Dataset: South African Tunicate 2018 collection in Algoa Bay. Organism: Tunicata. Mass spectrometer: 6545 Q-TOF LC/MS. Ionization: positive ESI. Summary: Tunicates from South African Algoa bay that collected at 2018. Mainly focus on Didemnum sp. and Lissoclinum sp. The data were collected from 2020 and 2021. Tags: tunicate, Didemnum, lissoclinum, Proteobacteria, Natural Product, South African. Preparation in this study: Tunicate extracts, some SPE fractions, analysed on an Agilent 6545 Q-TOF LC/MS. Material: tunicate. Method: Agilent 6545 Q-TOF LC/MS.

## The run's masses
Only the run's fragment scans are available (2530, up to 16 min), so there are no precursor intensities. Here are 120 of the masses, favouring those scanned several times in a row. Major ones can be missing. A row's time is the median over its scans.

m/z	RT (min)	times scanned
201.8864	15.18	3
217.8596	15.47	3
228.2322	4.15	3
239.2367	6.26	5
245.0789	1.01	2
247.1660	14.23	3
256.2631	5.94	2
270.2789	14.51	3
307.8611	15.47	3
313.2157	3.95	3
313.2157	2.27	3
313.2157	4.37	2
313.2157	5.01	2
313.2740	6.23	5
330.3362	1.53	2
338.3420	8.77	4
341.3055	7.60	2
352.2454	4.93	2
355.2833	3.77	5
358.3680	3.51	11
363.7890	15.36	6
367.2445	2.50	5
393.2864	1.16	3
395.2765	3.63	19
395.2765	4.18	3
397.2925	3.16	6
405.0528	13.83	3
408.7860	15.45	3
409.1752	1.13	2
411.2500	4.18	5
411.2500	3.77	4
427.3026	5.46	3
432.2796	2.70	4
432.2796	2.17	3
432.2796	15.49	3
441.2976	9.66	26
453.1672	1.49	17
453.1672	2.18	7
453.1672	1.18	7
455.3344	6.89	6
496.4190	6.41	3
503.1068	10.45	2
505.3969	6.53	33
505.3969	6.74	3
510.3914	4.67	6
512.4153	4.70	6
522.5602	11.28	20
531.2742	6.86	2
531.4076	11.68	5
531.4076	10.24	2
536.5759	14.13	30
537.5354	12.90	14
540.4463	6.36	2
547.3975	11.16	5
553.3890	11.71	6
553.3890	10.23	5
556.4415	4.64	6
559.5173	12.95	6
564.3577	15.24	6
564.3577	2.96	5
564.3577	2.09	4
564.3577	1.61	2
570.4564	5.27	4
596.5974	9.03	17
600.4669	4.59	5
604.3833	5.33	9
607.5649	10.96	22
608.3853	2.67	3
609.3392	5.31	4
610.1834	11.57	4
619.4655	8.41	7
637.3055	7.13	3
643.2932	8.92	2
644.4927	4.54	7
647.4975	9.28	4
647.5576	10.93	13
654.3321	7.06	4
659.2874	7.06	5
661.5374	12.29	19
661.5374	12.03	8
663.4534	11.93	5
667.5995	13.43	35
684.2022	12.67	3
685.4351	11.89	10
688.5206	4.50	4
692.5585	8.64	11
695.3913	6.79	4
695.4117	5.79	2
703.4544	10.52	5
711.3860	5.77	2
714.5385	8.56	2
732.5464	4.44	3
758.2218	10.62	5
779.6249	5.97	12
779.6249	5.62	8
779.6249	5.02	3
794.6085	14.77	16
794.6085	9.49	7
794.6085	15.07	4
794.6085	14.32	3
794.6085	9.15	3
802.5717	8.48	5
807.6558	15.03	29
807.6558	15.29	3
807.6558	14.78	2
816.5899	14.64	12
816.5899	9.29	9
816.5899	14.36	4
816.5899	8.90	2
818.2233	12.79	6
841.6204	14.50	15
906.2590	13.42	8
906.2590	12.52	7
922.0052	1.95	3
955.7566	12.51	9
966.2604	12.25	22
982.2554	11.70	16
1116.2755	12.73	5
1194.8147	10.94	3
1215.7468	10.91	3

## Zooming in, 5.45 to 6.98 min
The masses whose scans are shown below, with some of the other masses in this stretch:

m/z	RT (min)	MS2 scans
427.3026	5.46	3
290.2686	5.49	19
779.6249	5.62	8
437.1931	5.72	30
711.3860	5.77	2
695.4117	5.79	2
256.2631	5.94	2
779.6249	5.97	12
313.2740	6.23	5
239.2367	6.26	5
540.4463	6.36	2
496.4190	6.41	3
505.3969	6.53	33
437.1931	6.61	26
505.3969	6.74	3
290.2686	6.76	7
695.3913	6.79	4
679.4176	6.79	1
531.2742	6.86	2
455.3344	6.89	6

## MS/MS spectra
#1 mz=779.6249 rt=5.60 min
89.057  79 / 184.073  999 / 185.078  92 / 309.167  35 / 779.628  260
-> Tentative composition C42H88N2O8P+. (p = 0.75).
Fragment ions:
  184.073: C5H15NO4P+
  779.628: precursor

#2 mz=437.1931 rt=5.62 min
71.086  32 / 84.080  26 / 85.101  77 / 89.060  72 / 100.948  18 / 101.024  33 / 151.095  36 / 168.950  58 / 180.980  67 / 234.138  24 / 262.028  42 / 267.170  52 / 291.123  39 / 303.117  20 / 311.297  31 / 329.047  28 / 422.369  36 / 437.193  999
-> Low-mass fragments fit 101.024 C4H5O3+, 89.060 C4H9O2+, 85.101 C6H13+, 84.080 C5H10N+, 71.086 C5H11+.

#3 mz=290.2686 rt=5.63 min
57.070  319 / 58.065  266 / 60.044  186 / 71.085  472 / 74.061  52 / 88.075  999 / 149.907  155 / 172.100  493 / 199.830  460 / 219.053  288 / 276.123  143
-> Tentative composition C16H36NO3+. (p = 0.75).
Fragment ions:
  57.070: C4H9+
  58.065: C3H8N+
  60.044: C2H6NO+
  71.085: C5H11+
  88.075: C4H10NO+

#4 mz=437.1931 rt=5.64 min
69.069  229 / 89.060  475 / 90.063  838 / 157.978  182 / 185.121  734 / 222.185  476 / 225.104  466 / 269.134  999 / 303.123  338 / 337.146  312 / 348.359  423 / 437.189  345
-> Tentative composition C24H30NaO6+. This scan alone may not settle the call.

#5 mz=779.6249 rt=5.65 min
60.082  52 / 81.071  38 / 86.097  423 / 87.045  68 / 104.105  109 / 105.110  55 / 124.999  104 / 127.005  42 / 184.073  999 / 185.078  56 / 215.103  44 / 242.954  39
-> Likely formula C42H84NO8P ([M+NH4]+, ion C42H88N2O8P+). This scan alone may not settle the call. (p = 0.80).
Fragment ions:
  60.082: C3H10N+
  86.097: C5H12N+
  124.999: C2H6O4P+
  184.073: C5H15NO4P+

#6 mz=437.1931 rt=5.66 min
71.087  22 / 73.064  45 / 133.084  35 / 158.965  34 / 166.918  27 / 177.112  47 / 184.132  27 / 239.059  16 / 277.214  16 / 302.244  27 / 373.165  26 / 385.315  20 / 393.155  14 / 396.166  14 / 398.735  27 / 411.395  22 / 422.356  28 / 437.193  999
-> Tentative composition C24H30NaO6+. This scan alone may not settle the call.

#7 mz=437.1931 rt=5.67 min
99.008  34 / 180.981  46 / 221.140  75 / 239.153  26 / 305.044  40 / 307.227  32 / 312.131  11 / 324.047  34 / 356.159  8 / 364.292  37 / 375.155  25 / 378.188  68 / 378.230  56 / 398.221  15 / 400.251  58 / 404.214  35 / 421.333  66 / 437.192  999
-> Tentative composition C24H30NaO6+. This scan alone may not settle the call.

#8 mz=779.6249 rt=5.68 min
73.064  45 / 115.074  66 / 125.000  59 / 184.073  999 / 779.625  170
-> Likely formula C42H84NO8P ([M+NH4]+, ion C42H88N2O8P+). (p = 0.77). Likely class: Glycerophospholipids. This scan alone may not settle the call.
Fragment ions:
  73.064: C4H9O+
  115.074: C6H11O2+
  125.000: C2H6O4P+
  184.073: C5H15NO4P+
  779.625: precursor

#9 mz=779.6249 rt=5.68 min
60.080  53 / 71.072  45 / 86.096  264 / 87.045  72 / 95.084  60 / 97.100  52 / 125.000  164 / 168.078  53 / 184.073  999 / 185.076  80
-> Tentative composition C42H88N2O8P+. This scan alone may not settle the call. (p = 0.70).
Fragment ions:
  60.080: C3H10N+
  86.096: C5H12N+
  125.000: C2H6O4P+
  168.078: C5H15NO3P+
  184.073: C5H15NO4P+

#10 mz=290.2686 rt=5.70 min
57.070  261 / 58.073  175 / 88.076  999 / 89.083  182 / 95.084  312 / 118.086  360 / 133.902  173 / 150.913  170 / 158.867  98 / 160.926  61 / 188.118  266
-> Likely formula C16H35NO3 ([M+H]+, ion C16H36NO3+). (p = 0.82).
Structure candidates, most likely first:
  hydroxyhexadecanoate, CCCCCCCCCCCCCCC(O)C(=O)O as [M+NH4]+, p=0.17
  hexadecaneperoxoic acid, CCCCCCCCCCCCCCCC(=O)OO as [M+NH4]+, p=0.05
  3-[2-hydroxydodecyl(methyl)amino]propane-1,2-diol, CCCCCCCCCCC(O)CN(C)CC(O)CO as [M+H]+, p=0.05
  not listed, p=0.73
Fragment ions:
  57.070: C4H9+
  88.076: C4H10NO+
  118.086: C5H12NO2+

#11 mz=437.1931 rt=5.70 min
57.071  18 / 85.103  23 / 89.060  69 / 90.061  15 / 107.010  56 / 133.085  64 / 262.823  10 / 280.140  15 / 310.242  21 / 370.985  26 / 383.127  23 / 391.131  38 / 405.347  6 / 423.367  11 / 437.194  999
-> Tentative composition C24H30NaO6+. This scan alone may not settle the call. (p = 0.75).
Structure candidates for C24H30O6 [M+Na]+, most likely first:
  Eplerenone, COC(=O)C1CC2=CC(=O)CCC2(C)C23OC2CC2(C)C(CCC24CCC(=O)O4)C13, p=0.20
  not listed, p=0.80
Fragment ions:
  57.071: C4H9+
  107.010: C4H4NaO2+
  437.194: precursor

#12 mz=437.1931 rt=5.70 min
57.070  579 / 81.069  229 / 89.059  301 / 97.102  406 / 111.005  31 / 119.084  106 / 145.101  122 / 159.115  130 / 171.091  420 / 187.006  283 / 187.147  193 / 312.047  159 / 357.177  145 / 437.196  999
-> Low-mass fragments fit 171.091 C11H11N2+, 145.101 C11H13+, 89.059 C4H9O2+, 81.069 C6H9+, 57.070 C4H9+.

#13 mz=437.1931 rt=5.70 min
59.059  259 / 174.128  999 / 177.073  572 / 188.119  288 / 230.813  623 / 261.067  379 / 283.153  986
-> Tentative composition C24H30NaO6+. This scan alone may not settle the call. Some main peaks are unassigned, so the spectrum may be mixed.

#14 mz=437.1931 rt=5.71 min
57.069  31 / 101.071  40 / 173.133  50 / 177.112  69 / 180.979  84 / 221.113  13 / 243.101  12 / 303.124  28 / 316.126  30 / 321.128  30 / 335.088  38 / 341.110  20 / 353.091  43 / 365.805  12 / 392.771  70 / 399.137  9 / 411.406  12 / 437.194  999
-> Tentative composition C24H30NaO6+. This scan alone may not settle the call.

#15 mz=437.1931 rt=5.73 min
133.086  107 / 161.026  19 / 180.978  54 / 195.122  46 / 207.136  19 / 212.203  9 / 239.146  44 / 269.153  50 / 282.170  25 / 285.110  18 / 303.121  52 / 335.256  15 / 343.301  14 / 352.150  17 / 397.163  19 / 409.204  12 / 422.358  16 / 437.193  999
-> Tentative composition C24H30NaO6+. This scan alone may not settle the call. (p = 0.81).
Structure candidates for C24H30O6 [M+Na]+, most likely first:
  Eplerenone, COC(=O)C1CC2=CC(=O)CCC2(C)C23OC2CC2(C)C(CCC24CCC(=O)O4)C13, p=0.34
  not listed, p=0.66
Fragment ions:
  195.122: C8H19O5+
  207.136: C11H20NaO2+
  269.153: C18H21O2+
  285.110: C15H18NaO4+
  437.193: precursor

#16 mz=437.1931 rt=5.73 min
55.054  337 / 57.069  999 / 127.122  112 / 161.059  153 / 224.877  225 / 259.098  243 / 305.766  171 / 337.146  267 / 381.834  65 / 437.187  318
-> Likely Eplerenone, COC(=O)C1CC2=CC(=O)CCC2(C)C23OC2CC2(C)C(CCC24CCC(=O)O4)C13 (C24H30O6, [M+Na]+). This scan alone may not settle the call. (p = 0.79).
Structure candidates for C24H30O6 [M+Na]+, most likely first:
  Eplerenone, COC(=O)C1CC2=CC(=O)CCC2(C)C23OC2CC2(C)C(CCC24CCC(=O)O4)C13, p=0.79
  not listed, p=0.21
Fragment ions:
  55.054: C4H7+
  57.069: C4H9+
  161.059: C10H9O2+
  259.098: C15H15O4+

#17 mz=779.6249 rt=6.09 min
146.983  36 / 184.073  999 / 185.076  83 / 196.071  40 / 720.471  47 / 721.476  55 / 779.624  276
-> Tentatively the lipid PC 34:0 (C42H84NO8P, [M+NH4]+). (p = 0.63).
Fragment ions:
  184.073: C5H15NO4P+
  779.624: precursor

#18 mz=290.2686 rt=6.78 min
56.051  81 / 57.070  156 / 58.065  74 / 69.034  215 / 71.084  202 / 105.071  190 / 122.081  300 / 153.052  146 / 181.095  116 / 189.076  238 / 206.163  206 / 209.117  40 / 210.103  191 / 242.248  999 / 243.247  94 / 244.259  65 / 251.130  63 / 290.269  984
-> Tentative composition C16H36NO3+. (p = 0.82).
Structure candidates for C16H32O3 [M+NH4]+, most likely first:
  hydroxyhexadecanoate, CCCCCCCCCCCCCCC(O)C(=O)O, p=0.12
  not listed, p=0.88
Fragment ions:
  57.070: C4H9+
  58.065: C3H8N+
  69.034: C4H5O+
  122.081: C4H12NO3+
  242.248: C15H32NO+ (loss of CH4O2)
  290.269: precursor

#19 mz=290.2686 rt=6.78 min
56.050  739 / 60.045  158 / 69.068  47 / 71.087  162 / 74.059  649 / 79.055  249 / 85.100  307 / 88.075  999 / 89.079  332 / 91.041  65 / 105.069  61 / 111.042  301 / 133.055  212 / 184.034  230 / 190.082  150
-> Tentative composition C16H36NO3+.

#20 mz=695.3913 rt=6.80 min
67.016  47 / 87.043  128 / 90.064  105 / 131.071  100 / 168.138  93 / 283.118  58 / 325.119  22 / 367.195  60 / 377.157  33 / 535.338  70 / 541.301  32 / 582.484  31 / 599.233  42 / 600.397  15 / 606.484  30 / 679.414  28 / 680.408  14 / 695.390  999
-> Tentative composition C39H60KO8+. This ion alone may not settle the call.

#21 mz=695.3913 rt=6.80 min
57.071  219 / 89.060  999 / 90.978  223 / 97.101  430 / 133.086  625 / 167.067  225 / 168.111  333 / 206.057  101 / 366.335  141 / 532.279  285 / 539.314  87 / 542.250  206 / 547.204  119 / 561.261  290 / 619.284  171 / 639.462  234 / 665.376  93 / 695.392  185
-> Tentative composition C39H60KO8+. This ion alone may not settle the call. (p = 0.51).
Fragment ions:
  97.101: C7H13+
  206.057: C11H10O4+•
  532.279: C28H45KO7+•
  695.392: precursor

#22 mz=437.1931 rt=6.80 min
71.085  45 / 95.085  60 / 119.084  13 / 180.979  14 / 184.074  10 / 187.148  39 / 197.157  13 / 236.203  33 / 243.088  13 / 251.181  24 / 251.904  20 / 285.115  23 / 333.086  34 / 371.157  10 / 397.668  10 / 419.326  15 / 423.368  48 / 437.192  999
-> Likely formula C24H30O6 ([M+Na]+, ion C24H30NaO6+).

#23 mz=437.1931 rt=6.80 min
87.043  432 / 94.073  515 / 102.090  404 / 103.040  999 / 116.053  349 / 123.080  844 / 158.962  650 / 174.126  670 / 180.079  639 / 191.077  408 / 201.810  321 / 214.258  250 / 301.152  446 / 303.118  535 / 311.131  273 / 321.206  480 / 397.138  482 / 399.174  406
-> Tentative composition C24H30NaO6+. This scan alone may not settle the call.

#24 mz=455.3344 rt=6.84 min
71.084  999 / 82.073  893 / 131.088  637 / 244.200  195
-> Tentative composition C24H48NaO6+. This scan alone may not settle the call. Some main peaks are unassigned, so the spectrum may be mixed.

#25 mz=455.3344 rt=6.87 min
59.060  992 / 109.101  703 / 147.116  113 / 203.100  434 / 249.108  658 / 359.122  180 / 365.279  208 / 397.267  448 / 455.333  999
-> Tentative composition C24H48NaO6+. This scan alone may not settle the call.

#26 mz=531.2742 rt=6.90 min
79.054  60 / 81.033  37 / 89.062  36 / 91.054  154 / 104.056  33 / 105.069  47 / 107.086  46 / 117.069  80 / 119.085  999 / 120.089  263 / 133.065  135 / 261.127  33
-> Low-mass fragments fit 119.085 C9H11+, 117.069 C9H9+, 91.054 C7H7+, 79.054 C6H7+.

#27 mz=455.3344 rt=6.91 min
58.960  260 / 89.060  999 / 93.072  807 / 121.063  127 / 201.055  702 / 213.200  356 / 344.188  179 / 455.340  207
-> Tentative composition C24H48NaO6+. This scan alone may not settle the call.

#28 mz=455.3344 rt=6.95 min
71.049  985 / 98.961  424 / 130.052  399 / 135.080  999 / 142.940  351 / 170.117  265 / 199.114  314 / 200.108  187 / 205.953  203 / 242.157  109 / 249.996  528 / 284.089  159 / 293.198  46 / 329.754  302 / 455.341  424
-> Tentative composition C24H48NaO6+. This scan alone may not settle the call. Some main peaks are unassigned, so the spectrum may be mixed.

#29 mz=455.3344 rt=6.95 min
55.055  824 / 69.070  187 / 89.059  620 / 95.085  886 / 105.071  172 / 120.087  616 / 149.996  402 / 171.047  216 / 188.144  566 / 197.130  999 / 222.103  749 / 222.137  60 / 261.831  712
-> Tentative composition C24H48NaO6+. This scan alone may not settle the call. (p = 0.76).
Structure candidates for C24H48O6 [M+Na]+, most likely first:
  3-(2,3-Dihydroxypropoxy)-2-hydroxypropyl stearate, CCCCCCCCCCCCCCCCCC(=O)OCC(O)COCC(O)CO, p=0.13
  2-(hydroxymethyl)-6-(16-methylheptadecoxy)oxane-3,4,5-triol, CC(C)CCCCCCCCCCCCCCCOC1OC(CO)C(O)C(O)C1O, p=0.05
  not listed, p=0.82
Fragment ions:
  55.055: C4H7+
  69.070: C5H9+
  95.085: C7H11+
  105.071: C8H9+

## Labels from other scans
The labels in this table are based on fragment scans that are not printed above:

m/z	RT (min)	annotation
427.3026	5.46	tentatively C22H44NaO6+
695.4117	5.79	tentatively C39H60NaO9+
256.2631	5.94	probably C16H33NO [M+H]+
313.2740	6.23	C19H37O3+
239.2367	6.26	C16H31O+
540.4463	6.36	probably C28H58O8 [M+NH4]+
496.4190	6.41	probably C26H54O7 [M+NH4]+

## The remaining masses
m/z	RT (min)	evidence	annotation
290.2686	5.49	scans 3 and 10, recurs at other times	probably C16H35NO3 [M+H]+ (perhaps background, or a peak's tail)
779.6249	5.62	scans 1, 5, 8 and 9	probably C42H84NO8P [M+NH4]+
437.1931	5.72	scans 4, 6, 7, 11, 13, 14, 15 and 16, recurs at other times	likely Eplerenone, C24H30O6 [M+Na]+ (perhaps background, or a peak's tail)
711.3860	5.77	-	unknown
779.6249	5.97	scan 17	tentatively PC 34:0, C42H84NO8P [M+NH4]+
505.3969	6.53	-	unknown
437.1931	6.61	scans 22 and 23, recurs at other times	probably C24H30O6 [M+Na]+ (perhaps background, or a peak's tail)
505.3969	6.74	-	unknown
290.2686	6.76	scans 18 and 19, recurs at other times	tentatively C16H36NO3+ (perhaps background, or a peak's tail)
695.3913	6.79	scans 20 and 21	tentatively C39H60KO8+
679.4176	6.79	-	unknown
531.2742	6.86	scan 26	unknown
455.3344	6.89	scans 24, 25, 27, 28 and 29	tentatively C24H48NaO6+ (the spectrum may be mixed)